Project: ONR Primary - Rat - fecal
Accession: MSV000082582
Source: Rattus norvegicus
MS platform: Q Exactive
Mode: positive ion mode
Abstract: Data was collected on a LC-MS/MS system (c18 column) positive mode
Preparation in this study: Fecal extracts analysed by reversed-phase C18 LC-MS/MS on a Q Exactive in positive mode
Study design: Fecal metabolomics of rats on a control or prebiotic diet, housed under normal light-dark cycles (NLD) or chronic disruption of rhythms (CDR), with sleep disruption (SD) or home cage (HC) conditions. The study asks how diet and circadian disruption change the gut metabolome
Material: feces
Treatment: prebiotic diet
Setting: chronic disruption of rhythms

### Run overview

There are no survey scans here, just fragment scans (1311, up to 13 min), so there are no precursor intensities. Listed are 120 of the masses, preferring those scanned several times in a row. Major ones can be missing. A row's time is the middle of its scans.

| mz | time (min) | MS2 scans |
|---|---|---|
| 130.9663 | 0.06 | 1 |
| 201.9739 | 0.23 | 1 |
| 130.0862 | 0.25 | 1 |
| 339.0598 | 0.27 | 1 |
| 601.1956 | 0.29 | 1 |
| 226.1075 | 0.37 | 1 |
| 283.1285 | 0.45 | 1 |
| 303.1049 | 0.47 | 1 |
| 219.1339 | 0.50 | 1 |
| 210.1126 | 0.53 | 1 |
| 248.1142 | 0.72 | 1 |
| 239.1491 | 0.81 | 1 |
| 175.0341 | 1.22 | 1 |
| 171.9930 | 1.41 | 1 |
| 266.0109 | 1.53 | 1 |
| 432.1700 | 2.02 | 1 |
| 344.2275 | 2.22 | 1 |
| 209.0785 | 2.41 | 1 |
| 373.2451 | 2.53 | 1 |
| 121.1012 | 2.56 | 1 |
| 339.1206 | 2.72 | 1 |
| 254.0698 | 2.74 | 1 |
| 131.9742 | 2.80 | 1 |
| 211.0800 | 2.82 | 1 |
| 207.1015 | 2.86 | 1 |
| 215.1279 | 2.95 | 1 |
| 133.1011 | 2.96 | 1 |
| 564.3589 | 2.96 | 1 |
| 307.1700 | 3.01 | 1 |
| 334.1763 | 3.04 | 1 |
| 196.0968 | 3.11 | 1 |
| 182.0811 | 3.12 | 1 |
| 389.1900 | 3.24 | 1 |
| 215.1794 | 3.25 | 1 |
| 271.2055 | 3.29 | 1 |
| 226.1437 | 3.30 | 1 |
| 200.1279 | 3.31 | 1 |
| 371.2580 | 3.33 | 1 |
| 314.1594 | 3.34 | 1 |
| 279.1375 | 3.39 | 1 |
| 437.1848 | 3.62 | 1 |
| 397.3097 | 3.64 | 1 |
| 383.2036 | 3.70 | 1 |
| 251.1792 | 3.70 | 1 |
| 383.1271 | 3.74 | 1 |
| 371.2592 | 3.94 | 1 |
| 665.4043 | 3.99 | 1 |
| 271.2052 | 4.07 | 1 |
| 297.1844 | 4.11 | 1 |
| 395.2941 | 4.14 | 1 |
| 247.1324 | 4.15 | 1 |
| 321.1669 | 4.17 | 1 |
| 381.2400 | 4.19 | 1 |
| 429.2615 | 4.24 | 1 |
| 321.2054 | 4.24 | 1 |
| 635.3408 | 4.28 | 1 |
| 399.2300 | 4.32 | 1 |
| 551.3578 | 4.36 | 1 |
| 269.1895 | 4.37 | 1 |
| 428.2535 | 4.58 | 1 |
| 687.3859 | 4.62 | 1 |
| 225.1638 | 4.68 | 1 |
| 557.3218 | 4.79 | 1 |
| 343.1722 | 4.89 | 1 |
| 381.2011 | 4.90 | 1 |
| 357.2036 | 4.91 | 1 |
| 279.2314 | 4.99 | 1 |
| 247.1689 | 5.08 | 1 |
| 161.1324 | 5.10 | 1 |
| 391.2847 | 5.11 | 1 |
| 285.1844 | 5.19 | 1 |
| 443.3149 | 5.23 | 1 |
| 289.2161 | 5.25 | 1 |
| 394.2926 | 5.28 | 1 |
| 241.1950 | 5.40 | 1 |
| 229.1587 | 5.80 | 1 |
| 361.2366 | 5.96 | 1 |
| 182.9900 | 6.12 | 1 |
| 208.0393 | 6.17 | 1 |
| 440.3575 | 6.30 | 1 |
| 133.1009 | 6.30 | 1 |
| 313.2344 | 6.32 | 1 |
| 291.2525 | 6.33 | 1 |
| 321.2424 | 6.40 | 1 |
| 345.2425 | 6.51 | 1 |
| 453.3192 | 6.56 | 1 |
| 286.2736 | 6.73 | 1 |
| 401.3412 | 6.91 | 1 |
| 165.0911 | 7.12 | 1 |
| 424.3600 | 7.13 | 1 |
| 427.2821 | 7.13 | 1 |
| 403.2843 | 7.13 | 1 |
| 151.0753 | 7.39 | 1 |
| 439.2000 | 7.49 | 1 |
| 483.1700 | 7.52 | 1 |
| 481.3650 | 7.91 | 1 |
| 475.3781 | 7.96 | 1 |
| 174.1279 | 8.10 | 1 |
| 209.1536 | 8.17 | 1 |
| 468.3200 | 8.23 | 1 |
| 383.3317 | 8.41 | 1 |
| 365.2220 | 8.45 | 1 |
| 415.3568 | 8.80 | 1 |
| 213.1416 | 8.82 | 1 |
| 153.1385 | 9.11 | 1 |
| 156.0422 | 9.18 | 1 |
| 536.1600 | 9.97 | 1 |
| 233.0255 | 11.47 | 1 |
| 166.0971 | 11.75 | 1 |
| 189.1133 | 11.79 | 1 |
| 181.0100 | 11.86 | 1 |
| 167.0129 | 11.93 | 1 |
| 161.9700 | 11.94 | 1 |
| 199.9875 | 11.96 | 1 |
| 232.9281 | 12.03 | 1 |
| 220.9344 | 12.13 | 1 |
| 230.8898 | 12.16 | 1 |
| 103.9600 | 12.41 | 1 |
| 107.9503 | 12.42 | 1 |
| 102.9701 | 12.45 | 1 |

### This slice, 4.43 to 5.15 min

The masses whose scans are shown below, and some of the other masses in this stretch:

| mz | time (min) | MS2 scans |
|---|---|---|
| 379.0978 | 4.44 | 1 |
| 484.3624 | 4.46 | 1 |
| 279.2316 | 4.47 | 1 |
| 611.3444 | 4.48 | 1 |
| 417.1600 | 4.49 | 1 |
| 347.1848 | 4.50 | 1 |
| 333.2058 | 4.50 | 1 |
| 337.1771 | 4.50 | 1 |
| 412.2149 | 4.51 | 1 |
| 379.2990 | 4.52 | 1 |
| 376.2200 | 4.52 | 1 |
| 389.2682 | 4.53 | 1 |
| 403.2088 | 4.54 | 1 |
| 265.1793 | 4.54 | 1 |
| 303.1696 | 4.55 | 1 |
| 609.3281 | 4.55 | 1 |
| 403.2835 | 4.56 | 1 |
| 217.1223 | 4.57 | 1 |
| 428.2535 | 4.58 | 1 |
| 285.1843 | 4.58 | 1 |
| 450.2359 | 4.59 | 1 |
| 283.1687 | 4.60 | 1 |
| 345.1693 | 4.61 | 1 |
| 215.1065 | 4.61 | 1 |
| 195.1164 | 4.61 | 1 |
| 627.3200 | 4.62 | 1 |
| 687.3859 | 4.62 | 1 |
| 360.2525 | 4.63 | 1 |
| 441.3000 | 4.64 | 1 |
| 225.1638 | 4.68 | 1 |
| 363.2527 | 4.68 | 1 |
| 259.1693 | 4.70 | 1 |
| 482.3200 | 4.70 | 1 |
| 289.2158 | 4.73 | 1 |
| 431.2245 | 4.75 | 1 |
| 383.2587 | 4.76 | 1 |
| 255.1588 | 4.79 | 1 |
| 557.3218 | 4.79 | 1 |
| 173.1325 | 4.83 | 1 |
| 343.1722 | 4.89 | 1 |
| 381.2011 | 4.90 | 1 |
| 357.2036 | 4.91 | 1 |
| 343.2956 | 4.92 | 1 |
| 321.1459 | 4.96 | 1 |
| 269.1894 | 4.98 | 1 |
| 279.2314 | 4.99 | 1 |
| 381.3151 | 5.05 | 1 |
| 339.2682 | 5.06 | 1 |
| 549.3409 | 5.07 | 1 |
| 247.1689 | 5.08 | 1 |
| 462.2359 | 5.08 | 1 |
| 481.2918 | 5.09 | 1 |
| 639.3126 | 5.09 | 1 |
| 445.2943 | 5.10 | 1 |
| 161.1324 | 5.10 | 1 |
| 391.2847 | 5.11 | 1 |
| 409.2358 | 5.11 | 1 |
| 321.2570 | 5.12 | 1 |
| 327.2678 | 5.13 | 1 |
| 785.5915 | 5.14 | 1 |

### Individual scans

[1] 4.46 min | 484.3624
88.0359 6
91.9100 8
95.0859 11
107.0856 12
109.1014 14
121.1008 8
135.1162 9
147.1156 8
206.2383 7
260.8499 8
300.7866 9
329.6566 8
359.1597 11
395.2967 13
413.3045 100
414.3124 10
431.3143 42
Ion C27H50NO6+, likely [M+NH4]+ of C27H46O6; structure open. (p = 0.92).
Peak assignments: 95.0859 = C7H11+; 107.0856 = C8H11+; 109.1014 = C8H13+; 121.1008 = C9H13+; 135.1162 = C10H15+; 395.2967 = C27H39O2+; 413.3045 = C27H41O3+; 414.3124 = C27H42O3+•; 431.3143 = C27H43O4+ (loss of 2 H2O + NH3)
Chance of each structure for C27H46O6 [M+NH4]+: 0.17 CC(CCC(O)C(C)C(=O)O)C1CCC2C3C(O)CC4CC(O)CCC4(C)C3CC(O)C12C; 0.09 CC(CCCC(C)(O)C(=O)O)C1CCC2C3C(O)CC4CC(O)CCC4(C)C3CC(O)C12C; 0.05 CC(CCCC(C)C1CCC2C3C(O)CC4CC(O)C(O)CC4(C)C3CC(O)C12C)C(=O)O; 0.04 CC(CC(O)CC(C)C1CCC2C3C(O)CC4CC(O)CCC4(C)C3CC(O)C12C)C(=O)O; 0.03 CC(CCC(O)C(C)C(=O)O)C1C(O)CC2C3C(O)CC4CC(O)CCC4(C)C3CCC21C; 0.62 other

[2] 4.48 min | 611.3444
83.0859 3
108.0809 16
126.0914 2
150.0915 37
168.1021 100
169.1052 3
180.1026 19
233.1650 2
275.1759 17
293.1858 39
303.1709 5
Ion formula probably C33H47N4O7+. (p = 0.85).
Peak assignments: 108.0809 = C7H10N+; 150.0915 = C9H12NO+; 168.1021 = C9H14NO2+; 180.1026 = C10H14NO2+; 275.1759 = C16H23N2O2+; 293.1858 = C16H25N2O3+; 303.1709 = C17H23N2O3+

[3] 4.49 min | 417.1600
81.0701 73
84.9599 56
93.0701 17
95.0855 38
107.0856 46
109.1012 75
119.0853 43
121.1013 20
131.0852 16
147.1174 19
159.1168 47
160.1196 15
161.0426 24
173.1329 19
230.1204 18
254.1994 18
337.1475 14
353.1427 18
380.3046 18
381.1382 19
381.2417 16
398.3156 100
Losses from the precursor: 2 H2O to 381.1382. By mass alone: 173.1329 C13H17+, 159.1168 C12H15+, 147.1174 C11H15+, 131.0852 C10H11+, 121.1013 C9H13+, 119.0853 C9H11+, 109.1012 C8H13+, 107.0856 C8H11+, 95.0855 C7H11+, 93.0701 C7H9+, 81.0701 C6H9+.

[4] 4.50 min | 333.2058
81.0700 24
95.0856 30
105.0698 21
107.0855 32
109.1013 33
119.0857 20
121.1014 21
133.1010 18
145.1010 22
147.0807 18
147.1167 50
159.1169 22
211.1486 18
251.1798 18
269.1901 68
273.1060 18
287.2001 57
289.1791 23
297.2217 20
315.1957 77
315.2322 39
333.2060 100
Ion C20H29O4+, likely [M+H]+ of C20H28O4; structure open. (p = 0.92).
Peak assignments: 81.0700 = C6H9+; 95.0856 = C7H11+; 105.0698 = C8H9+; 107.0855 = C8H11+; 109.1013 = C8H13+; 119.0857 = C9H11+; 121.1014 = C9H13+; 133.1010 = C10H13+; 145.1010 = C11H13+; 147.0807 = C10H11O+; 147.1167 = C11H15+; 159.1169 = C12H15+; 211.1486 = C16H19+; 251.1798 = C19H23+; 269.1901 = C19H25O+ (loss of CH2O2 + H2O); 287.2001 = C19H27O2+ (loss of CH2O2); 289.1791 = C18H25O3+ (loss of C2H4O); 315.1957 = C20H27O3+ (loss of H2O); 333.2060 = C20H29O4+ precursor

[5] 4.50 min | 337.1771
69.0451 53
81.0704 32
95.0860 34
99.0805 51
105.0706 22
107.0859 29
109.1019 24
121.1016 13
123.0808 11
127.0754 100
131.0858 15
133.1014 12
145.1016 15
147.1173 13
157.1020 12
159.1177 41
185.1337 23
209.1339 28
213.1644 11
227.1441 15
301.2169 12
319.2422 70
Ion formula probably C20H26NaO3+. A better scan would help confirm this. (p = 0.84).
Peak assignments: 81.0704 = C6H9+; 95.0860 = C7H11+; 99.0805 = C6H11O+; 105.0706 = C8H9+; 107.0859 = C8H11+; 109.1019 = C8H13+; 121.1016 = C9H13+; 123.0808 = C8H11O+; 127.0754 = C7H11O2+; 131.0858 = C10H11+; 133.1014 = C10H13+; 145.1016 = C11H13+; 147.1173 = C11H15+; 157.1020 = C12H13+; 159.1177 = C12H15+; 213.1644 = C16H21+; 227.1441 = C16H19O+

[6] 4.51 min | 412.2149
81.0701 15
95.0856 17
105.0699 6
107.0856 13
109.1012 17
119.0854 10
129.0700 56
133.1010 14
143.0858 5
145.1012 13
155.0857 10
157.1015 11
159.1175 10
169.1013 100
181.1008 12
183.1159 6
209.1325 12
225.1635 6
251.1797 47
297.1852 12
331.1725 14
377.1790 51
Ion C21H34NO5S+, likely [M+NH4]+ of C21H30O5S; structure open. (p = 0.78).
Peak assignments: 81.0701 = C6H9+; 95.0856 = C7H11+; 105.0699 = C8H9+; 107.0856 = C8H11+; 109.1012 = C8H13+; 119.0854 = C9H11+; 129.0700 = C10H9+; 133.1010 = C10H13+; 143.0858 = C11H11+; 145.1012 = C11H13+; 155.0857 = C12H11+; 157.1015 = C12H13+; 159.1175 = C12H15+; 169.1013 = C13H13+; 181.1008 = C14H13+; 209.1325 = C16H17+; 225.1635 = C17H21+; 251.1797 = C19H23+; 297.1852 = C20H25O2+; 331.1725 = C20H27O2S+; 377.1790 = C21H29O4S+ (loss of H2O + NH3)

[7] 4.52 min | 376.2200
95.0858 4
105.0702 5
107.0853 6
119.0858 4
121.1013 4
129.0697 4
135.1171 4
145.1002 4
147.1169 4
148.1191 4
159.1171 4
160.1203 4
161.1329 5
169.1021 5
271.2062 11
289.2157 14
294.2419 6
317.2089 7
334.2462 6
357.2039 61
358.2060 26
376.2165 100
By mass alone: 169.1021 C13H13+, 161.1329 C12H17+, 159.1171 C12H15+, 147.1169 C11H15+, 135.1171 C10H15+, 129.0697 C10H9+, 121.1013 C9H13+, 119.0858 C9H11+, 107.0853 C8H11+, 105.0702 C8H9+, 95.0858 C7H11+.

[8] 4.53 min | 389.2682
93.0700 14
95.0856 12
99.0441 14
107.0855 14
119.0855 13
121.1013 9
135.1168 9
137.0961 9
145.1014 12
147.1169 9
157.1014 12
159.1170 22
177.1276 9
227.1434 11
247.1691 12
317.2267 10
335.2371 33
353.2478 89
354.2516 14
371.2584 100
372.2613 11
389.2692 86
Ion C24H37O4+, likely [M+H-2H2O]+ of C24H40O6; structure open. (p = 0.81).
Peak assignments: 93.0700 = C7H9+; 95.0856 = C7H11+; 99.0441 = C5H7O2+; 107.0855 = C8H11+; 119.0855 = C9H11+; 121.1013 = C9H13+; 135.1168 = C10H15+; 137.0961 = C9H13O+; 145.1014 = C11H13+; 147.1169 = C11H15+; 157.1014 = C12H13+; 159.1170 = C12H15+; 177.1276 = C12H17O+; 227.1434 = C16H19O+; 247.1691 = C16H23O2+; 317.2267 = C24H29+; 335.2371 = C24H31O+ (loss of 3 H2O); 353.2478 = C24H33O2+ (loss of 2 H2O); 371.2584 = C24H35O3+ (loss of H2O); 389.2692 = C24H37O4+ precursor
Chance of each structure: 0.11 3beta,7alpha,12alpha-Trihydroxychol-5-en-24-oic Acid, CC(CCC(=O)O)C1CCC2C3C(O)C=C4CC(O)CCC4(C)C3CC(O)C12C as [M+H-H2O]+; 0.05 CC(CCC(=O)O)C1CCC2C3C(O)C(O)C4CC(O)CCC4(C)C3CC(O)C12C as [M+H-2H2O]+; 0.04 CC(CCC(=O)O)C1CCC2C3C(=O)C(O)C4CC(O)CCC4(C)C3CCC12C as [M+H-H2O]+; 0.80 other

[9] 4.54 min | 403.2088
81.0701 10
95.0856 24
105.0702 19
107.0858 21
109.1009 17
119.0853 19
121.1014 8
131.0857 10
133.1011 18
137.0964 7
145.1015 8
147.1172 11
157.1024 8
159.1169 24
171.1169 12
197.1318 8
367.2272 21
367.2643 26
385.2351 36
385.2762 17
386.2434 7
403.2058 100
By mass alone: 171.1169 C13H15+, 159.1169 C12H15+, 147.1172 C11H15+, 145.1015 C11H13+, 137.0964 C9H13O+, 133.1011 C10H13+, 131.0857 C10H11+, 121.1014 C9H13+, 119.0853 C9H11+, 109.1009 C8H13+, 107.0858 C8H11+, 105.0702 C8H9+, 95.0856 C7H11+, 81.0701 C6H9+.

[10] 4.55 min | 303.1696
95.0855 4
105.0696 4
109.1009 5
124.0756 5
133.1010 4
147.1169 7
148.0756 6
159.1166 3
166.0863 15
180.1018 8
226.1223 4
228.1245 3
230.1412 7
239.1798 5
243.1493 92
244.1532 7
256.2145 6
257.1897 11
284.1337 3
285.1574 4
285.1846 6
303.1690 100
[M+H]+ of C17H22N2O3; a weak lead is CCC1=C(C)C(=O)NC1=Cc1[nH]c(C)c(CCC(=O)O)c1C or something close to it. (p = 0.51).
Peak assignments: 95.0855 = C7H11+; 105.0696 = C8H9+; 109.1009 = C8H13+; 124.0756 = C7H10NO+; 133.1010 = C10H13+; 147.1169 = C11H15+; 148.0756 = C9H10NO+; 166.0863 = C9H12NO2+; 180.1018 = C10H14NO2+; 243.1493 = C15H19N2O+ (loss of C2H4O2); 303.1690 = C17H23N2O3+ precursor
Chance of each structure for C17H22N2O3 [M+H]+: 0.29 CCC1=C(C)C(=O)NC1=Cc1[nH]c(C)c(CCC(=O)O)c1C; 0.05 CCC1=C(CC)C(=Cc2[nH]cc(CCC(=O)O)c2C)NC1=O; 0.04 CCC1=C(C)C(=O)NC1=Cc1cc(C)c(CCCC(=O)O)[nH]1; 0.62 other

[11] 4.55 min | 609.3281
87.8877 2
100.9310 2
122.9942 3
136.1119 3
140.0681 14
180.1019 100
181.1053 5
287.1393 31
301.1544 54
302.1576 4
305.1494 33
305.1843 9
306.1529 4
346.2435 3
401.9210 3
Ion formula C33H45N4O7+; adduct and structure open. (p = 0.97).
Peak assignments: 180.1019 = C10H14NO2+; 287.1393 = C16H19N2O3+; 301.1544 = C17H21N2O3+; 305.1494 = C16H21N2O4+

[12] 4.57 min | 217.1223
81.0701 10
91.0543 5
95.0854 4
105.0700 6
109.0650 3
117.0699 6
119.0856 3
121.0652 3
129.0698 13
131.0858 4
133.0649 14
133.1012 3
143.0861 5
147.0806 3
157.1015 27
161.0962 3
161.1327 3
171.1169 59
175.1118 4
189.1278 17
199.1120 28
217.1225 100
Ion formula C14H17O2+; adduct and structure open. (p = 1.00).
Peak assignments: 81.0701 = C6H9+; 91.0543 = C7H7+; 95.0854 = C7H11+; 105.0700 = C8H9+; 109.0650 = C7H9O+; 117.0699 = C9H9+; 119.0856 = C9H11+ (loss of C5H6O2); 121.0652 = C8H9O+ (loss of C6H8O); 129.0698 = C10H9+ (loss of C4H8O2); 131.0858 = C10H11+ (loss of C4H6O2); 133.0649 = C9H9O+ (loss of C5H8O); 133.1012 = C10H13+ (loss of C4H4O2); 143.0861 = C11H11+ (loss of C3H6O2); 147.0806 = C10H11O+ (loss of C4H6O); 157.1015 = C12H13+ (loss of C2H4O2); 161.0962 = C11H13O+ (loss of C3H4O); 161.1327 = C12H17+ (loss of C2O2); 171.1169 = C13H15+ (loss of CH2O2); 175.1118 = C12H15O+ (loss of C2H2O); 189.1278 = C13H17O+ (loss of CO); 199.1120 = C14H15O+ (loss of H2O); 217.1225 = C14H17O2+ precursor

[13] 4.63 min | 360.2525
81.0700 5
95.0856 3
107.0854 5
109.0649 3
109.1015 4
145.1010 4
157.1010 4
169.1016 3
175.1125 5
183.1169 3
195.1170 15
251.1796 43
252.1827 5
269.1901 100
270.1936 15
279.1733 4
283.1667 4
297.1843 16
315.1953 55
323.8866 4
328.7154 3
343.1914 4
Ion formula C22H34NO3+; adduct and structure open. (p = 1.00).
Peak assignments: 81.0700 = C6H9+; 107.0854 = C8H11+; 109.1015 = C8H13+; 175.1125 = C12H15O+; 195.1170 = C15H15+; 251.1796 = C19H23+; 269.1901 = C19H25O+ (loss of C3H9NO2); 297.1843 = C20H25O2+; 315.1953 = C20H27O3+ (loss of C2H7N)

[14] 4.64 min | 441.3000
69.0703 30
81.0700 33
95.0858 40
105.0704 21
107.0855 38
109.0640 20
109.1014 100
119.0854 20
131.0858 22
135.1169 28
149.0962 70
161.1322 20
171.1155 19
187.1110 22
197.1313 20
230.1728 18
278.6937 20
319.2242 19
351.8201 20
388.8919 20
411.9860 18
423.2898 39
Ion formula C28H41O4+; adduct and structure open. (p = 0.98).
Peak assignments: 69.0703 = C5H9+; 81.0700 = C6H9+; 95.0858 = C7H11+; 105.0704 = C8H9+; 107.0855 = C8H11+; 109.0640 = C7H9O+; 109.1014 = C8H13+; 119.0854 = C9H11+; 131.0858 = C10H11+; 135.1169 = C10H15+; 149.0962 = C10H13O+; 161.1322 = C12H17+; 187.1110 = C13H15O+; 423.2898 = C28H39O3+ (loss of H2O)

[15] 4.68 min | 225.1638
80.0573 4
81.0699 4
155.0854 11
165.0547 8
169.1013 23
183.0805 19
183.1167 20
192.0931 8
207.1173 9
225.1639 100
Ion formula probably C17H21+. (p = 0.78).
Peak assignments: 81.0699 = C6H9+; 155.0854 = C12H11+ (loss of C5H10); 169.1013 = C13H13+ (loss of C4H8); 183.1167 = C14H15+ (loss of C3H6); 225.1639 = C17H21+ precursor

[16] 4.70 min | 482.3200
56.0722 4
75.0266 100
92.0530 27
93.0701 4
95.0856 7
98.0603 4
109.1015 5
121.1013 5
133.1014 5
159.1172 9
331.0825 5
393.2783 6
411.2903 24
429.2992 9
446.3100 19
By mass alone: 159.1172 C12H15+, 133.1014 C10H13+, 121.1013 C9H13+, 109.1015 C8H13+, 95.0856 C7H11+.

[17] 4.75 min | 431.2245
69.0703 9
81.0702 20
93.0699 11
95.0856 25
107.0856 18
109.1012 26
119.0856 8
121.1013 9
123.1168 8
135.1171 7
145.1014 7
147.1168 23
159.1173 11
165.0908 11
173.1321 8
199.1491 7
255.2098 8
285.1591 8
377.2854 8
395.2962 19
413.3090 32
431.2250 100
By mass alone: 173.1321 C13H17+, 159.1173 C12H15+, 147.1168 C11H15+, 145.1014 C11H13+, 135.1171 C10H15+, 123.1168 C9H15+, 121.1013 C9H13+, 119.0856 C9H11+, 109.1012 C8H13+, 107.0856 C8H11+, 95.0856 C7H11+, 93.0699 C7H9+, 81.0702 C6H9+, 69.0703 C5H9+.

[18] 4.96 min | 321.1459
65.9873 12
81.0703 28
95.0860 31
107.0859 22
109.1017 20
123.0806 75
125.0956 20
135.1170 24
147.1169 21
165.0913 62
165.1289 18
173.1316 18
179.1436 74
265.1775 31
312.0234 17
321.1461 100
Ion formula probably C19H22NaO3+. Possibly formed in the source. (p = 0.75).
Peak assignments: 81.0703 = C6H9+; 95.0860 = C7H11+; 107.0859 = C8H11+; 109.1017 = C8H13+; 123.0806 = C8H11O+; 125.0956 = C8H13O+; 135.1170 = C10H15+; 147.1169 = C11H15+; 165.0913 = C10H13O2+; 173.1316 = C13H17+; 179.1436 = C12H19O+; 321.1461 = C19H22NaO3+ precursor

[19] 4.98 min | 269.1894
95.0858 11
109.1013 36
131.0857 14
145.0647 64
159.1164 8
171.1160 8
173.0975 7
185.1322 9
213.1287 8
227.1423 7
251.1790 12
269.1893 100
Ion formula probably C19H25O+. (p = 0.65).
Peak assignments: 95.0858 = C7H11+; 109.1013 = C8H13+; 131.0857 = C10H11+; 145.0647 = C10H9O+; 159.1164 = C12H15+; 185.1322 = C14H17+ (loss of C5H8O); 227.1423 = C16H19O+ (loss of C3H6); 251.1790 = C19H23+ (loss of H2O); 269.1893 = C19H25O+ precursor

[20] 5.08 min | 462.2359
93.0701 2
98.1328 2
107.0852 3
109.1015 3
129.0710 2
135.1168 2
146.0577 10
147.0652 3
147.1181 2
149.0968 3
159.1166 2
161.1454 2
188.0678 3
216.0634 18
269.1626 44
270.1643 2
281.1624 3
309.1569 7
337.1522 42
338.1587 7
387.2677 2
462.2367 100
By mass alone: 149.0968 C10H13O+, 109.1015 C8H13+, 107.0852 C8H11+.

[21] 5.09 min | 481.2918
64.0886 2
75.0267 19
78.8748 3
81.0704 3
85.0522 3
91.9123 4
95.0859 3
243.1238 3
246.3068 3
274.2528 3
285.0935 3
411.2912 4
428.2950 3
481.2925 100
Ion formula probably C28H42NaO5+. Another ion of the same compound would help confirm this.

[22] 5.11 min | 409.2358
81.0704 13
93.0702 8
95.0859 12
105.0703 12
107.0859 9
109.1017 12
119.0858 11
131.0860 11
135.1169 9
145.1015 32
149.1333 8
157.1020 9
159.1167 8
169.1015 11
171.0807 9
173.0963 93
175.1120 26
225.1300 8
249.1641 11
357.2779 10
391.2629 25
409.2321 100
Formula candidates: C26H33O4+, score 0.23. By mass alone: 169.1015 C13H13+, 159.1167 C12H15+, 157.1020 C12H13+, 149.1333 C11H17+, 145.1015 C11H13+, 135.1169 C10H15+, 131.0860 C10H11+, 119.0858 C9H11+, 109.1017 C8H13+, 107.0859 C8H11+, 105.0703 C8H9+, 95.0859 C7H11+, 93.0702 C7H9+, 81.0704 C6H9+.

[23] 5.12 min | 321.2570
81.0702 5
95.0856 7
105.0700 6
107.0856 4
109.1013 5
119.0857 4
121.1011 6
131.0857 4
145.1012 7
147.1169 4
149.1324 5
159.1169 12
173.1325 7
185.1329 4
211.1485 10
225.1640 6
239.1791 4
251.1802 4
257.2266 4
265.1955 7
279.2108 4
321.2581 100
Ion formula probably C24H33+. A better scan would help confirm this. (p = 0.85).
Peak assignments: 81.0702 = C6H9+; 95.0856 = C7H11+; 105.0700 = C8H9+; 107.0856 = C8H11+; 109.1013 = C8H13+; 119.0857 = C9H11+; 121.1011 = C9H13+; 131.0857 = C10H11+; 145.1012 = C11H13+; 147.1169 = C11H15+; 149.1324 = C11H17+; 159.1169 = C12H15+; 173.1325 = C13H17+; 185.1329 = C14H17+; 211.1485 = C16H19+; 225.1640 = C17H21+ (loss of C7H12); 239.1791 = C18H23+ (loss of C6H10); 251.1802 = C19H23+ (loss of C5H10); 257.2266 = C19H29+ (loss of C5H4); 265.1955 = C20H25+ (loss of C4H8); 279.2108 = C21H27+ (loss of C3H6); 321.2581 = C24H33+ precursor
Chance of each structure for C24H36O2 [M+H-2H2O]+: 0.26 CC12CCC(O)CC1=CC(O)C1C2CCC2(C)C(C3=CCCC3)CCC12; 0.05 CC#CC(C)(O)C1CCC2C3CC=C4CC(O)CCC4(C)C3CCC21C; 0.05 CC12CCC(C3=CCCC3)CC1=CC(O)C1C2CCC2(C)C(O)CCC12; 0.03 C=CCC1(O)CC2C3CC=C4CC(O)CCC4(C)C3CCC2(C)C1=CC; 0.61 other

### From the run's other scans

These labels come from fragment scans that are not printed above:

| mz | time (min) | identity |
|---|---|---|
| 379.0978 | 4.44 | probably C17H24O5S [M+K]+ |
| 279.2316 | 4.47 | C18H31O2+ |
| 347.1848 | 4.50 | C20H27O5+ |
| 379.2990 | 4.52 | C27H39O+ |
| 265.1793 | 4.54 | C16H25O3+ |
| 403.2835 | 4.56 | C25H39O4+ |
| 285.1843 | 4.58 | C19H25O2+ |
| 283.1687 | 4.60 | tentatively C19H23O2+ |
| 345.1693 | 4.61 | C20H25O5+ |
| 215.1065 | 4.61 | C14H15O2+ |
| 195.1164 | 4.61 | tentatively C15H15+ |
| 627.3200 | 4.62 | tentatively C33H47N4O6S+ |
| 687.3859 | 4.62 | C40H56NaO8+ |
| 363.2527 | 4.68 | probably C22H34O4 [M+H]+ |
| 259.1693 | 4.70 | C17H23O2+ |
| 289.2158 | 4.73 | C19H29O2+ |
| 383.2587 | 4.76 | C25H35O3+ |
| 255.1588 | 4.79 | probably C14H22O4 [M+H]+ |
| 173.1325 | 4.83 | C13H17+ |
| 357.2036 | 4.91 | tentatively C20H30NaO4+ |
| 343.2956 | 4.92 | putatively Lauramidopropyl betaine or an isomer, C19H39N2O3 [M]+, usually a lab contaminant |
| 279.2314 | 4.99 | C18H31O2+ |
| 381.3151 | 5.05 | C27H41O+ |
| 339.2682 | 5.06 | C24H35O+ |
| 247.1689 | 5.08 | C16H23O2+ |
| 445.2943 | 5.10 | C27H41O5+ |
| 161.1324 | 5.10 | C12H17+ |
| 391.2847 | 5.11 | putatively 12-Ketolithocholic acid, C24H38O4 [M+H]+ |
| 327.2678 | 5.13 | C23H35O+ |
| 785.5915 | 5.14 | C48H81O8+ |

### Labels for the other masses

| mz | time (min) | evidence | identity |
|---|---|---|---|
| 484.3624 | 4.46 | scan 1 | probably C27H46O6 [M+NH4]+ |
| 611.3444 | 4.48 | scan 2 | tentatively C33H47N4O7+ |
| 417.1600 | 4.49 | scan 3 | unlabelled |
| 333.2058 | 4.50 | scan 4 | probably C20H28O4 [M+H]+ |
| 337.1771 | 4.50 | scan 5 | tentatively C20H26NaO3+ |
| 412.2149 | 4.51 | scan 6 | probably C21H30O5S [M+NH4]+ |
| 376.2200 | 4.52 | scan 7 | unlabelled |
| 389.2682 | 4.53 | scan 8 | probably C24H40O6 [M+H-2H2O]+ |
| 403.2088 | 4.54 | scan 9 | unlabelled |
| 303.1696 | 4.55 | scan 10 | tentatively CCC1=C(C)C(=O)NC1=Cc1[nH]c(C)c(CCC(=O)O)c1C or an isomer, C17H22N2O3 [M+H]+ |
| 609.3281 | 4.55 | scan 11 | C33H45N4O7+ |
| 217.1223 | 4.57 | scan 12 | C14H17O2+ |
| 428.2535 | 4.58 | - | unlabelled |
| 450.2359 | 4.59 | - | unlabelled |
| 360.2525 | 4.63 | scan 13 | C22H34NO3+ |
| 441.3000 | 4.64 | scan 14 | C28H41O4+ |
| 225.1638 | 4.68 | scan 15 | tentatively C17H21+ |
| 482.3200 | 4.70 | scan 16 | unlabelled |
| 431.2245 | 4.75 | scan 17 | unlabelled |
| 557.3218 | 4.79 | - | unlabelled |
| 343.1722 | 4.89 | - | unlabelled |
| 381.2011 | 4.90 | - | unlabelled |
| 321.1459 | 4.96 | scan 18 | tentatively C19H22NaO3+ |
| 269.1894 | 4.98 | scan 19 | tentatively C19H25O+ |
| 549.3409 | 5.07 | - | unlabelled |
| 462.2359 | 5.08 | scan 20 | unlabelled |
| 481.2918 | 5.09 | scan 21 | tentatively C28H42NaO5+ |
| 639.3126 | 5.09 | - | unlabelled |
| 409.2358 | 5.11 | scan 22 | unlabelled |
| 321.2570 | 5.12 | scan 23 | tentatively C24H33+ |